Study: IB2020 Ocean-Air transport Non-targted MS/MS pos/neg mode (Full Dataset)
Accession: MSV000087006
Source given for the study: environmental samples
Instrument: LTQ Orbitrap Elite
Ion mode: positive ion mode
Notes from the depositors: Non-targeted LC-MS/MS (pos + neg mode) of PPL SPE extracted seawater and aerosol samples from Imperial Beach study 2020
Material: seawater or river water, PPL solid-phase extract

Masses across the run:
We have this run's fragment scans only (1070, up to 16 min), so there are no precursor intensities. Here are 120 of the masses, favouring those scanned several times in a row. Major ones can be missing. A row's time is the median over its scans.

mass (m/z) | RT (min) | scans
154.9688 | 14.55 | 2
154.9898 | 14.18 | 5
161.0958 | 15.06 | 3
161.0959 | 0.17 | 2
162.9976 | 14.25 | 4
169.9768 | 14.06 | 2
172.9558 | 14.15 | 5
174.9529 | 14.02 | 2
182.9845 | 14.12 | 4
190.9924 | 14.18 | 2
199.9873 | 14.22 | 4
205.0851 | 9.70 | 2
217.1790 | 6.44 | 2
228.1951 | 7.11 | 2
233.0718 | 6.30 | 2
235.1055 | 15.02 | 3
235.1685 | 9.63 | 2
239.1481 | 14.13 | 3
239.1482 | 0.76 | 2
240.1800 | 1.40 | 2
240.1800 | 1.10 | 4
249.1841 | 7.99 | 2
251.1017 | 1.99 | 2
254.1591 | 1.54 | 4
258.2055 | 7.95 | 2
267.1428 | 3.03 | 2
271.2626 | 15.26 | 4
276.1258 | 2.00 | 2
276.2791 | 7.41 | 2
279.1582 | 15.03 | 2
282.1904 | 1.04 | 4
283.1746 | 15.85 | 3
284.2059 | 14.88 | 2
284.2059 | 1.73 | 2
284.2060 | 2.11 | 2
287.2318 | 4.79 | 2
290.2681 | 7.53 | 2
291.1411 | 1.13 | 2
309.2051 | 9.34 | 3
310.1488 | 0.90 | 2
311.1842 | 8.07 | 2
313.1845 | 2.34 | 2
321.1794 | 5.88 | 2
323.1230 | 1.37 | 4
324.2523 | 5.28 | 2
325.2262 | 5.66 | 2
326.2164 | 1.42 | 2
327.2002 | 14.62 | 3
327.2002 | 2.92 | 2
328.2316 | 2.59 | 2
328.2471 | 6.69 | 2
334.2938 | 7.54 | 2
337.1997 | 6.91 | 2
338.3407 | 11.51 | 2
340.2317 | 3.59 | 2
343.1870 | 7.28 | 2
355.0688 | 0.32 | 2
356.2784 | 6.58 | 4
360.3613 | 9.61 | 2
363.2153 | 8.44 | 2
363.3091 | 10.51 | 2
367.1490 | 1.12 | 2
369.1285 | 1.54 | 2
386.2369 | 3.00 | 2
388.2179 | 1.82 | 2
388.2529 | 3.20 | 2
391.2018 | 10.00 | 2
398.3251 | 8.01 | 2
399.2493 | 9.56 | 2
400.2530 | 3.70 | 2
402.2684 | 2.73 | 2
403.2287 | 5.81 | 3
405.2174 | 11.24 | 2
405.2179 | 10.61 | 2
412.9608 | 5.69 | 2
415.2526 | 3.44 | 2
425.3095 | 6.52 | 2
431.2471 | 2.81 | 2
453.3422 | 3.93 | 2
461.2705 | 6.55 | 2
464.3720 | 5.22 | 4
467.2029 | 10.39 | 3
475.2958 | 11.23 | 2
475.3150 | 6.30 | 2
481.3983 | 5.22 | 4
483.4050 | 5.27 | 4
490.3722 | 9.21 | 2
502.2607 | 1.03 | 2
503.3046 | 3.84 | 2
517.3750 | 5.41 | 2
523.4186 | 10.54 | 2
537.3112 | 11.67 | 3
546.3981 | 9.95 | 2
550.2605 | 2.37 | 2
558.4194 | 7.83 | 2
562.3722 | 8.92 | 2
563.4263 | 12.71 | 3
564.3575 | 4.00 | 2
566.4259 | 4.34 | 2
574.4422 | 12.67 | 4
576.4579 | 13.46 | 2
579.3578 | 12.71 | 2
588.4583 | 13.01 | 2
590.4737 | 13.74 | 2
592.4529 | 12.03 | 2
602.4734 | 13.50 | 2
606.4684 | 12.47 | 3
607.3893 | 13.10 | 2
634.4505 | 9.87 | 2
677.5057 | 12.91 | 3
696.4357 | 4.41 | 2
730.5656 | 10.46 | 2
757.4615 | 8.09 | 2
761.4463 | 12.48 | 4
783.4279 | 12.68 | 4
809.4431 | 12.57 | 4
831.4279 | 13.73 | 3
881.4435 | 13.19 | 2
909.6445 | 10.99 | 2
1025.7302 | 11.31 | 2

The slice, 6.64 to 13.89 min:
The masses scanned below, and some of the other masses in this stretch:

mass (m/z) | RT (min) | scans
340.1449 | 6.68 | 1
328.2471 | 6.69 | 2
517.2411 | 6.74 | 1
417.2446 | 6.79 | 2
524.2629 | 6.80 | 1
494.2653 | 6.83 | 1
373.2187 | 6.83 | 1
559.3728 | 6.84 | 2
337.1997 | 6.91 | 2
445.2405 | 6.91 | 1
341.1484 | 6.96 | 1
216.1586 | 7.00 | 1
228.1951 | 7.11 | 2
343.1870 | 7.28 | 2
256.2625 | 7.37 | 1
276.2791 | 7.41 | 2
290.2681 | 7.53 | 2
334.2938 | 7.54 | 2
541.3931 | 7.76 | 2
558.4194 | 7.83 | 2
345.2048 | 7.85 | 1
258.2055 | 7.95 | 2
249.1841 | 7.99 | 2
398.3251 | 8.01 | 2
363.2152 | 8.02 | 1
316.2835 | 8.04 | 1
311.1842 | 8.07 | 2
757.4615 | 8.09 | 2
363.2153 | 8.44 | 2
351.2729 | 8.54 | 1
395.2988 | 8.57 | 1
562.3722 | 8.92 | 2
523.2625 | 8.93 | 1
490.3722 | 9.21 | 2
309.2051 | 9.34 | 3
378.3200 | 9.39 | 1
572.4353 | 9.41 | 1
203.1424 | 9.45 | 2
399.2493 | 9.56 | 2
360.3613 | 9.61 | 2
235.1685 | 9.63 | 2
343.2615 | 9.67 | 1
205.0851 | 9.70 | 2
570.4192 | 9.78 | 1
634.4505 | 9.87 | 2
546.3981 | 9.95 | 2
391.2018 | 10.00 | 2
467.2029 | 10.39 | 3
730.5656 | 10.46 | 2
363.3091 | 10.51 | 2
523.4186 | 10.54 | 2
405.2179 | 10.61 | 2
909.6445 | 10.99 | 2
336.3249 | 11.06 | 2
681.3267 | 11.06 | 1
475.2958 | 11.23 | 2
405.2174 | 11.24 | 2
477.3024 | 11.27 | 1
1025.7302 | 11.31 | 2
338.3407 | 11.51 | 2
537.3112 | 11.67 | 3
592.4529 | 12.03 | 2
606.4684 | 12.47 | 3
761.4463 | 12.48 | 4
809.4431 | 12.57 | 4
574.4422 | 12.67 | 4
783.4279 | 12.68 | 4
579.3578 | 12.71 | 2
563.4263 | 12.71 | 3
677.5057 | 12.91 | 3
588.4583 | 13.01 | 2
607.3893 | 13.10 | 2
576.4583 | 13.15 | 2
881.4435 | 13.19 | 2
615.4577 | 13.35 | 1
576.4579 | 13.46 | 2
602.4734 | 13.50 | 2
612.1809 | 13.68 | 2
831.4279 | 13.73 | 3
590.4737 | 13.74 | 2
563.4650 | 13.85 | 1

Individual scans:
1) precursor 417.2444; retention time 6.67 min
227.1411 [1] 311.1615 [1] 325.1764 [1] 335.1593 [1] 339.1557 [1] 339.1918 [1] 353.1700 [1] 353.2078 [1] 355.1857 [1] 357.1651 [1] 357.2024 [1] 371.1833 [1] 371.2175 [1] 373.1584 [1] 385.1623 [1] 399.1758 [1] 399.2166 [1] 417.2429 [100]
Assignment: Ion formula C19H38NaO8+; adduct and structure open. Another ion of the same compound would help confirm this.

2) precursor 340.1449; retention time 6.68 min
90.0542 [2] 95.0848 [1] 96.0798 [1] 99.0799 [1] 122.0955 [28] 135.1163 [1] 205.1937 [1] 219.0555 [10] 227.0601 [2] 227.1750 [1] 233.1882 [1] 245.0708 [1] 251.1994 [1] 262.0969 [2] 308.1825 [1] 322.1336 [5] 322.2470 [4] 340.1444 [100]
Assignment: Precursor loses H2O to 322.1336. Ranked ion formulas (unconfirmed): C20H23NO2P+ 0.66; C21H23ClNO+ 0.31. Top candidate: [M+H]+ of C20H22NO2P. Under C20H23NO2P+: fragments: 262.0969 C14H17NO2P+, 219.0555 C12H12O2P+.

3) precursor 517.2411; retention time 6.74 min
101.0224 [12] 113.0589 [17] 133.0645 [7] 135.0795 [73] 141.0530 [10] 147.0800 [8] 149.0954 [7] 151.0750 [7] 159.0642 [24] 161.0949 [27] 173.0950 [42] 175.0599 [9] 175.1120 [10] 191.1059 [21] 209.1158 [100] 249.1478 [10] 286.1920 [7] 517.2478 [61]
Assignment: Low-mass fragments fit 159.0642 C7H11O4+, 149.0954 C10H13O+, 135.0795 C9H11O+, 113.0589 C6H9O2+, 101.0224 C4H5O3+.

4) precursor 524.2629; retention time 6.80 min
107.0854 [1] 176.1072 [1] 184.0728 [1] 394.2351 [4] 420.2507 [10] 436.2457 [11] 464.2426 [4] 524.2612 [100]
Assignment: Ion formula probably C30H38NO7+.
Peak formulas, by exact mass:
- m/z 524.2612 C30H38NO7+ precursor
- m/z 436.2457 C27H34NO4+
- m/z 420.2507 C27H34NO3+
- m/z 394.2351 C25H32NO3+
- m/z 107.0854 C8H11+

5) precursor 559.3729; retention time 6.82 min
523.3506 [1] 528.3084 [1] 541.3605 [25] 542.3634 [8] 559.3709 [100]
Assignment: Ion formula probably C32H51N2O6+.
Peak formulas, by exact mass:
- m/z 559.3709 C32H51N2O6+ precursor
- m/z 541.3605 C32H49N2O5+
Chance of each structure for C32H50N2O6 [M+H]+:
- CC1CC(C)CC(C)C(O)C(C#N)=CC=CCC(C2CCCC2C(=O)N2CCOCC2)OC(=O)CC(O)C(C)C1 (12%)
- CC1(C)CC(C(CC(=O)O)NC(=O)CON=C2C=C3CCC4C(CCC5(C)C4CCC5(C)O)C3(C)CC2)CCO1 (4%)
- not listed (84%)

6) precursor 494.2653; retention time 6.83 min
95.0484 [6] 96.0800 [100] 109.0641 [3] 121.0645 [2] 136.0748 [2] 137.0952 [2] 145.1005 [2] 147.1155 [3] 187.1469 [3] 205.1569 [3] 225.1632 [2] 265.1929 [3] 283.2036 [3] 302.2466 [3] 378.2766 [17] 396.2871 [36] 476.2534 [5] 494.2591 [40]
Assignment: Precursor loses H3PO4 to 396.2871. Low-mass fragments fit 96.0800 C6H10N+, 95.0484 C6H7O+. Ranked ion formulas (unconfirmed): C27H41ClNO5+ 0.08.

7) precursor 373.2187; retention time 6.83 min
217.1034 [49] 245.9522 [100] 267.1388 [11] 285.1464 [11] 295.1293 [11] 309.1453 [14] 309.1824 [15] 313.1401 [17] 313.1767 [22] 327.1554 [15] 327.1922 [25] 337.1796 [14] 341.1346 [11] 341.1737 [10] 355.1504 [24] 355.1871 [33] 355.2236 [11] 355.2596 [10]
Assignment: Likely calcium adduct ion: CaC17H37N2O2S+.

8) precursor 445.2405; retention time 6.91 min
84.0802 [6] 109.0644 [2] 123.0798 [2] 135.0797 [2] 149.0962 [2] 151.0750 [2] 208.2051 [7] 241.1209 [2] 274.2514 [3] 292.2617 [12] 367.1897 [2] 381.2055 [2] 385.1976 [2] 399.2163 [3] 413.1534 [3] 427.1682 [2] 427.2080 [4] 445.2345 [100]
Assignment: Low-mass fragments fit 135.0797 C9H11O+, 123.0798 C8H11O+, 109.0644 C7H9O+, 84.0802 C5H10N+. Possible markers: 84.0802 (lysine or pipecolate immonium).

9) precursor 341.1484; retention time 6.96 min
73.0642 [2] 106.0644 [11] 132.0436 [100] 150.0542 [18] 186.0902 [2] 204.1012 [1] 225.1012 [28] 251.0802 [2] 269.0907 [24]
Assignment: Ion formula C19H21N2O4+; adduct and structure open.
Peak formulas, by exact mass:
- m/z 269.0907 C15H13N2O3+
- m/z 225.1012 C14H13N2O+
- m/z 150.0542 C8H8NO2+
- m/z 132.0436 C8H6NO+
- m/z 106.0644 C7H8N+

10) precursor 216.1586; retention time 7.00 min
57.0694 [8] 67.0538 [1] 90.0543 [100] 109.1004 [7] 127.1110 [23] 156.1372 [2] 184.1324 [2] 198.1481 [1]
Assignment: Likely formula C11H21NO3 ([M+H]+, ion C11H22NO3+). Likely class: Carboxylic acids and derivatives.
Peak formulas, by exact mass:
- m/z 127.1110 C8H15O+
- m/z 109.1004 C8H13+
- m/z 90.0543 C3H8NO2+
- m/z 57.0694 C4H9+

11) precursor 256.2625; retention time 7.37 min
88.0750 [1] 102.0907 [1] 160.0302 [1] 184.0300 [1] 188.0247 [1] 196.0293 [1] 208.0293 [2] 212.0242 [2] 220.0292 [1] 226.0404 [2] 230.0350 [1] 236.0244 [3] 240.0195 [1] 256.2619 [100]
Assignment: Ion formula probably C16H34NO+. Another ion of the same compound would help confirm this.

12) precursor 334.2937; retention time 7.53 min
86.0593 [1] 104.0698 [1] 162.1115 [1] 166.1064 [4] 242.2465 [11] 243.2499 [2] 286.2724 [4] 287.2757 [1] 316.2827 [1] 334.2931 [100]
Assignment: Likely formula C18H39NO4 ([M+H]+, ion C18H40NO4+).
Peak formulas, by exact mass:
- m/z 334.2931 C18H40NO4+ precursor
- m/z 316.2827 C18H38NO3+
- m/z 286.2724 C17H36NO2+
- m/z 242.2465 C15H32NO+
- m/z 166.1064 C6H16NO4+
- m/z 162.1115 C7H16NO3+
- m/z 104.0698 C4H10NO2+
- m/z 86.0593 C4H8NO+
Chance of each structure for C18H39NO4 [M+H]+:
- CCCCCCCCCCCC[N+]([O-])(CCO)CCOCCO (in silico) (12%)
- 3-[2,3-dihydroxypropyl(dodecyl)amino]propane-1,2-diol, CCCCCCCCCCCCN(CC(O)CO)CC(O)CO (11%)
- not listed (77%)

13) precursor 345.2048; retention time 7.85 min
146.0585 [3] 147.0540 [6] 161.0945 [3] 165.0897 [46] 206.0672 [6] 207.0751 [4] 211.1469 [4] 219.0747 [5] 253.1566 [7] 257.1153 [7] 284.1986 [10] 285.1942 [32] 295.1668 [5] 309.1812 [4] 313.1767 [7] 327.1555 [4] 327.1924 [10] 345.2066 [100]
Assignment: Precursor loses H2O to 327.1924, CH4O to 313.1767. Low-mass fragments fit 161.0945 C11H13O+.

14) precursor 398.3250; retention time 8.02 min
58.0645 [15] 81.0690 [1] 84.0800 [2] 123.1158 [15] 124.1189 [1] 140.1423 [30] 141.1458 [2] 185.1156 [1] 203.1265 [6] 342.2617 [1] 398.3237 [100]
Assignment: Ion formula C23H44NO4+; adduct and structure open.
Peak formulas, by exact mass:
- m/z 398.3237 C23H44NO4+ precursor
- m/z 203.1265 C10H19O4+
- m/z 140.1423 C9H18N+
- m/z 123.1158 C9H15+
- m/z 84.0800 C5H10N+
- m/z 81.0690 C6H9+
- m/z 58.0645 C3H8N+

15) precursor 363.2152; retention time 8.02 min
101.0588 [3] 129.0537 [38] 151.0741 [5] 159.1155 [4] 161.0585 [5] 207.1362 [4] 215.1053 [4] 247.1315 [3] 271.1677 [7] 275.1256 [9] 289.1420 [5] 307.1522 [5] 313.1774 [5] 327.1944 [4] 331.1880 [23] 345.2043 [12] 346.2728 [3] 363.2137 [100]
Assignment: Likely formula C21H30O5 ([M+H]+, ion C21H31O5+).
Peak formulas, by exact mass:
- m/z 363.2137 C21H31O5+ precursor
- m/z 345.2043 C21H29O4+
- m/z 331.1880 C20H27O4+
- m/z 313.1774 C20H25O3+
- m/z 307.1522 C17H23O5+
- m/z 289.1420 C17H21O4+
- m/z 275.1256 C16H19O4+
- m/z 271.1677 C18H23O2+
- m/z 247.1315 C15H19O3+
- m/z 215.1053 C14H15O2+
- m/z 207.1362 C13H19O2+
- m/z 161.0585 C10H9O2+
- m/z 159.1155 C12H15+
- m/z 151.0741 C9H11O2+
- m/z 129.0537 C6H9O3+
- m/z 101.0588 C5H9O2+

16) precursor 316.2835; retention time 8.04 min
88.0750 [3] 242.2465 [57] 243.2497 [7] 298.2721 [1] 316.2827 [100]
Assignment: Ion formula C18H38NO3+; adduct and structure open.
Peak formulas, by exact mass:
- m/z 316.2827 C18H38NO3+ precursor
- m/z 242.2465 C15H32NO+
- m/z 88.0750 C4H10NO+

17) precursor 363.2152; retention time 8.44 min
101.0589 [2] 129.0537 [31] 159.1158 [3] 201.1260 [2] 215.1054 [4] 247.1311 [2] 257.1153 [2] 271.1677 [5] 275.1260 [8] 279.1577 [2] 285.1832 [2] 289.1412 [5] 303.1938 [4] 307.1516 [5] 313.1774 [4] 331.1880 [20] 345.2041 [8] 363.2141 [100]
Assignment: Likely formula C21H30O5 ([M+H]+, ion C21H31O5+).
Peak formulas, by exact mass:
- m/z 363.2141 C21H31O5+ precursor
- m/z 345.2041 C21H29O4+
- m/z 331.1880 C20H27O4+
- m/z 313.1774 C20H25O3+
- m/z 307.1516 C17H23O5+
- m/z 303.1938 C19H27O3+
- m/z 289.1412 C17H21O4+
- m/z 285.1832 C19H25O2+
- m/z 279.1577 C16H23O4+
- m/z 275.1260 C16H19O4+
- m/z 271.1677 C18H23O2+
- m/z 247.1311 C15H19O3+
- m/z 215.1054 C14H15O2+
- m/z 201.1260 C14H17O+
- m/z 159.1158 C12H15+
- m/z 129.0537 C6H9O3+
- m/z 101.0589 C5H9O2+

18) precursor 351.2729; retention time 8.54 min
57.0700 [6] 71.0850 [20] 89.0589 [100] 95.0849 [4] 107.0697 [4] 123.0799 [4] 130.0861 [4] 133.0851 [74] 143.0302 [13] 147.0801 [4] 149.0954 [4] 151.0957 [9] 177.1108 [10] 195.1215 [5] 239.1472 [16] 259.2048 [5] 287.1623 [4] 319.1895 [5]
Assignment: Likely formula C18H38O6 ([M+H]+, ion C18H39O6+). Likely class: Organooxygen compounds.
Peak formulas, by exact mass:
- m/z 239.1472 C10H23O6+
- m/z 195.1215 C8H19O5+
- m/z 177.1108 C8H17O4+
- m/z 151.0957 C6H15O4+
- m/z 147.0801 C10H11O+
- m/z 133.0851 C6H13O3+
- m/z 123.0799 C8H11O+
- m/z 95.0849 C7H11+
- m/z 89.0589 C4H9O2+
- m/z 71.0850 C5H11+
- m/z 57.0700 C4H9+
Chance of each structure for C18H38O6 [M+H]+:
- 3,6,9,12,15-Pentaoxatricosan-1-ol, CCCCCCCCOCCOCCOCCOCCOCCO (50%)
- CCCCCC(CC)OCCOCCOCCOCCOCCO (4%)
- not listed (46%)

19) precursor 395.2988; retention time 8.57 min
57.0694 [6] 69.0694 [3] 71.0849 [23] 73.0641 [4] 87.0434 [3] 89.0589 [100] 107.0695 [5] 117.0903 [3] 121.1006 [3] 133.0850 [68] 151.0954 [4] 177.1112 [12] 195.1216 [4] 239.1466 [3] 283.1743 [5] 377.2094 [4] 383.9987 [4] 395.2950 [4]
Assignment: Likely formula C20H42O7 ([M+H]+, ion C20H43O7+).
Peak formulas, by exact mass:
- m/z 395.2950 C20H43O7+ precursor
- m/z 177.1112 C8H17O4+
- m/z 133.0850 C6H13O3+
- m/z 107.0695 C4H11O3+
- m/z 89.0589 C4H9O2+
- m/z 71.0849 C5H11+
- m/z 57.0694 C4H9+
Chance of each structure for C20H42O7 [M+H]+:
- CCCCCCCCOCCOCCOCCOCCOCCOCCO (46%)
- not listed (54%)

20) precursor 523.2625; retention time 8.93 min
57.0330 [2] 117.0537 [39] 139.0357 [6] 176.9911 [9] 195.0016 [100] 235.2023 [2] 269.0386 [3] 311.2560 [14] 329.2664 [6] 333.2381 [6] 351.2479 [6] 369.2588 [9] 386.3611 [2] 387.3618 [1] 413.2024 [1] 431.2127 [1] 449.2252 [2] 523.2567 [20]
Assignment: Likely formula C22H45O10P ([M+Na]+, ion C22H45NaO10P+).
Peak formulas, by exact mass:
- m/z 523.2567 C22H45NaO10P+ precursor
- m/z 369.2588 C19H38NaO5+
- m/z 351.2479 C19H36NaO4+
- m/z 329.2664 C19H37O4+
- m/z 311.2560 C19H35O3+
- m/z 195.0016 C3H9NaO6P+
- m/z 176.9911 C3H7NaO5P+
- m/z 139.0357 C5H8NaO3+
- m/z 117.0537 C5H9O3+

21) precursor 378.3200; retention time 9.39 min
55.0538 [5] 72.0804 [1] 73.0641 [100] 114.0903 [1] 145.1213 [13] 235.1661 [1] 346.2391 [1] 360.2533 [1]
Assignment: Ion formula C20H44NO5+; adduct and structure open.
Peak formulas, by exact mass:
- m/z 145.1213 C8H17O2+
- m/z 73.0641 C4H9O+
- m/z 55.0538 C4H7+
Chance of each structure:
- 1,6,11,16,21-pentaoxacyclopentacosane, C1CCOCCCCOCCCCOCCCCOCCCCOC1 as [M+NH4]+ (49%)
- 4-[4-[4-[4-(4-aminobutoxy)butoxy]butoxy]butoxy]butan-1-ol, NCCCCOCCCCOCCCCOCCCCOCCCCO as [M+H]+ (6%)
- not listed (45%)

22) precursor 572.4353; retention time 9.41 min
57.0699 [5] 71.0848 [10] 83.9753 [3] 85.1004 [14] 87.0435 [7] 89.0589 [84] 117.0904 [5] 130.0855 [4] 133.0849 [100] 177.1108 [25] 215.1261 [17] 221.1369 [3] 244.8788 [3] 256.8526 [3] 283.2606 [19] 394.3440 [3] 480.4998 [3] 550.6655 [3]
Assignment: Likely formula C28H58O10 ([M+NH4]+, ion C28H62NO10+).
Peak formulas, by exact mass:
- m/z 283.2606 C18H35O2+
- m/z 215.1261 C11H19O4+
- m/z 177.1108 C8H17O4+
- m/z 133.0849 C6H13O3+
- m/z 117.0904 C6H13O2+
- m/z 89.0589 C4H9O2+
- m/z 87.0435 C4H7O2+
- m/z 85.1004 C6H13+
- m/z 71.0848 C5H11+
- m/z 57.0699 C4H9+
Chance of each structure for C28H58O10 [M+NH4]+:
- CCCCCCCCCCOCCOCCOCCOCCOCCOCCOCCOCCOCCO (49%)
- CC(C)CCCCCCCOCCOCCOCCOCCOCCOCCOCCOCCOCCO (4%)
- not listed (47%)

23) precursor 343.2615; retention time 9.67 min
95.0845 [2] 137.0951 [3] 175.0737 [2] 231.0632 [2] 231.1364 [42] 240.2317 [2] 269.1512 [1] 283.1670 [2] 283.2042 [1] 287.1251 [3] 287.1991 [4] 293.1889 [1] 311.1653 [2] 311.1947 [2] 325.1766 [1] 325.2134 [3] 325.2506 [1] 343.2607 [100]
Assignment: Ion formula C23H35O2+; adduct and structure open.
Peak formulas, by exact mass:
- m/z 343.2607 C23H35O2+ precursor
- m/z 287.1991 C19H27O2+
- m/z 231.1364 C15H19O2+
- m/z 137.0951 C9H13O+

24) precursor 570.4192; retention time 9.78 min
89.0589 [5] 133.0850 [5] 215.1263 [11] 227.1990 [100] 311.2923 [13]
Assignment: Likely formula C28H56O10 ([M+NH4]+, ion C28H60NO10+).
Peak formulas, by exact mass:
- m/z 311.2923 C20H39O2+
- m/z 227.1990 C14H27O2+
- m/z 215.1263 C11H19O4+
- m/z 133.0850 C6H13O3+
- m/z 89.0589 C4H9O2+
Chance of each structure for C28H56O10 [M+NH4]+:
- CCCCCCCCCCCC(=O)OCCOCCOCCOCCOCCOCCOCCOCCO (46%)
- not listed (54%)

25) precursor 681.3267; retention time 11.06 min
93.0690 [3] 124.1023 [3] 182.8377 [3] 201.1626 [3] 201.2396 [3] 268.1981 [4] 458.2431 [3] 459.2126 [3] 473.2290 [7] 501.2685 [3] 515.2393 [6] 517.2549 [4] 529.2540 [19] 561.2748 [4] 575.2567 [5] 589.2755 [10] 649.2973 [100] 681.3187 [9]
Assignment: Likely formula C39H44N4O7 ([M+H]+, ion C39H45N4O7+).
Peak formulas, by exact mass:
- m/z 681.3187 C39H45N4O7+ precursor
- m/z 649.2973 C38H41N4O6+
- m/z 589.2755 C36H37N4O4+
- m/z 529.2540 C33H37O6+

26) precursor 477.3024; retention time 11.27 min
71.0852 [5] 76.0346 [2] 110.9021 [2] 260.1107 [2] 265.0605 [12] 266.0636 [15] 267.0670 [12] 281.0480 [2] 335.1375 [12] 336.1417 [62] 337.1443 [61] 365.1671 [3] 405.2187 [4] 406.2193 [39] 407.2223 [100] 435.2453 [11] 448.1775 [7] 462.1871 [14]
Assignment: Ion formula probably C28H44O4P+. The selected precursor is its M+2 isotope peak.

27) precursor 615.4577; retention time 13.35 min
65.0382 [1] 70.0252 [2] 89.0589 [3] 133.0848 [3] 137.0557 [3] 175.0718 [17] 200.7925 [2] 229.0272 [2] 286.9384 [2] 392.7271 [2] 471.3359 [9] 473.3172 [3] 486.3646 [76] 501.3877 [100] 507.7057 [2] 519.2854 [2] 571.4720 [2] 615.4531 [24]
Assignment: Ranked ion formulas (unconfirmed): C36H64NaO6+ 0.16.

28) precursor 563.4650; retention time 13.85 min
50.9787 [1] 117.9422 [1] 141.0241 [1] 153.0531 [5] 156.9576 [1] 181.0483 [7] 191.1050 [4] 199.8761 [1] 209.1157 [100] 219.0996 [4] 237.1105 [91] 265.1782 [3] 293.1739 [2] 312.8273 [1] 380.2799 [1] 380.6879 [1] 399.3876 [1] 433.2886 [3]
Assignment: Ion formula C35H63O5+; adduct and structure open.
Peak formulas, by exact mass:
- m/z 237.1105 C13H17O4+
- m/z 219.0996 C13H15O3+
- m/z 209.1157 C12H17O3+
- m/z 191.1050 C12H15O2+
- m/z 181.0483 C9H9O4+
- m/z 153.0531 C8H9O3+

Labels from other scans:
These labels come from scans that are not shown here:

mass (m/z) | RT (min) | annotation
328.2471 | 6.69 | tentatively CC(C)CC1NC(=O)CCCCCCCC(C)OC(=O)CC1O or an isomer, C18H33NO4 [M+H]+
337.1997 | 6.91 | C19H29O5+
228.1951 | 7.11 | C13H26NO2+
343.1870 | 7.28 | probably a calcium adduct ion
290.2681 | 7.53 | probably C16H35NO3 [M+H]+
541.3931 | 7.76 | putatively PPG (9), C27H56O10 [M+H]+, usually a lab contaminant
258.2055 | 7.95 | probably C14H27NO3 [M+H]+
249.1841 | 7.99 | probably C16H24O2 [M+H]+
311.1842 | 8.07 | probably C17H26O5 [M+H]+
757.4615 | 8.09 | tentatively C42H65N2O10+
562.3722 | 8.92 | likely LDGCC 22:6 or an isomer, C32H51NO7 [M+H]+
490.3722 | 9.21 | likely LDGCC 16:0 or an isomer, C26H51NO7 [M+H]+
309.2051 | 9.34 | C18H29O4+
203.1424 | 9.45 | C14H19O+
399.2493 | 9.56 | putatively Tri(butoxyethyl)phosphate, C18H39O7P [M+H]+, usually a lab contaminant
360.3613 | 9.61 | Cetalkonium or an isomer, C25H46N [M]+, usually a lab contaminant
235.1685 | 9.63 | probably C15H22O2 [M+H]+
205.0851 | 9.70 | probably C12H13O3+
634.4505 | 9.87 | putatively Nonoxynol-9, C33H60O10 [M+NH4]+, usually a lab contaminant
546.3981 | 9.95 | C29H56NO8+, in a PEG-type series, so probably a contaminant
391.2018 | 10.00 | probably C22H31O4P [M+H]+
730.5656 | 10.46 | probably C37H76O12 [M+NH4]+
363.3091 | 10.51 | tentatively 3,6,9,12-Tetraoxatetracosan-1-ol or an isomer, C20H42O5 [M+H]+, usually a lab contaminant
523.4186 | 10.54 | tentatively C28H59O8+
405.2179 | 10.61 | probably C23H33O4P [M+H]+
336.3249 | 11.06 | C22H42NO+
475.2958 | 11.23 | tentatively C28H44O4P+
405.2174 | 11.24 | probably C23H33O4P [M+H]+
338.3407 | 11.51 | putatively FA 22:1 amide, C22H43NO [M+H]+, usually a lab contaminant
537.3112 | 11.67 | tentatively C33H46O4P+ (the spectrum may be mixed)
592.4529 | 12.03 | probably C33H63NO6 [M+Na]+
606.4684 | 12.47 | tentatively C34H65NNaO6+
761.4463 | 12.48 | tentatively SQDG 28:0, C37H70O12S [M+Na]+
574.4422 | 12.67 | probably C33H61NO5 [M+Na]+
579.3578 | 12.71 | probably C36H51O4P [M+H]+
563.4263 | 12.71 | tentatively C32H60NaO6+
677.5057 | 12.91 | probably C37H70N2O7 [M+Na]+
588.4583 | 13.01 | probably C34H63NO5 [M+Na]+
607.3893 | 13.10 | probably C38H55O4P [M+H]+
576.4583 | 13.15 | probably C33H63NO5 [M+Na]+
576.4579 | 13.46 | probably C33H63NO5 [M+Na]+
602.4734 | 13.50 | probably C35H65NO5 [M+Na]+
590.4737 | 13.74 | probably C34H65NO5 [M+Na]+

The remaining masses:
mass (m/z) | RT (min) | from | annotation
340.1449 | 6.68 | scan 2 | unknown
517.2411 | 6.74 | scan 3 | unknown
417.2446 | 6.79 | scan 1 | probably C19H38NaO8+
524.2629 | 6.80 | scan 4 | tentatively C30H38NO7+
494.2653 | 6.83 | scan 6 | unknown
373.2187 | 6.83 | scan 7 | probably a calcium adduct ion
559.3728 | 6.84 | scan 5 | tentatively C32H51N2O6+
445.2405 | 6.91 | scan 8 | unknown
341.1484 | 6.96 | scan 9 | C19H21N2O4+
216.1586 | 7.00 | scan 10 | probably C11H21NO3 [M+H]+
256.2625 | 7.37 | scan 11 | tentatively C16H34NO+
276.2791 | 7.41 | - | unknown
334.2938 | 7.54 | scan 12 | probably C18H39NO4 [M+H]+
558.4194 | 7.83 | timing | probably [M+NH4]+ of the molecule that gives 541.3931 (putatively PPG (9)), usually a lab contaminant
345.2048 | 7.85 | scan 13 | unknown
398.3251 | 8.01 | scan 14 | C23H44NO4+
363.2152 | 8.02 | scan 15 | probably C21H30O5 [M+H]+
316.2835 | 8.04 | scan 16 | C18H38NO3+
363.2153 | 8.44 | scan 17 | probably C21H30O5 [M+H]+
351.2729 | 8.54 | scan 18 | probably C18H38O6 [M+H]+
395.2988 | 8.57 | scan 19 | probably C20H42O7 [M+H]+
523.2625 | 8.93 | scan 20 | probably C22H45O10P [M+Na]+
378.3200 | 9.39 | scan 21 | C20H44NO5+
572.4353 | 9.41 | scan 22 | probably C28H58O10 [M+NH4]+
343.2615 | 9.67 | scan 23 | C23H35O2+
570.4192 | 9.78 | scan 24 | probably C28H56O10 [M+NH4]+
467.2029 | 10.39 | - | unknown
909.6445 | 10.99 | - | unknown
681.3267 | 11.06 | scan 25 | probably C39H44N4O7 [M+H]+
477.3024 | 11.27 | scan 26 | perhaps an isotope peak of C28H44O4P+
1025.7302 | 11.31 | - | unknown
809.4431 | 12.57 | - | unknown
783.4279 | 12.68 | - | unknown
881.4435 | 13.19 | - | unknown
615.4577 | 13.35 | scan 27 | unknown
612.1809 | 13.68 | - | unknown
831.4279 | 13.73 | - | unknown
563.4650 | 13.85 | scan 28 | C35H63O5+

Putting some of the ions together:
- At 7.76 min, 2 masses probably come from one molecule, putatively PPG (9) (C27H56O10), usually a lab contaminant: 541.3931 [M+H]+ and 558.4194 [M+NH4]+.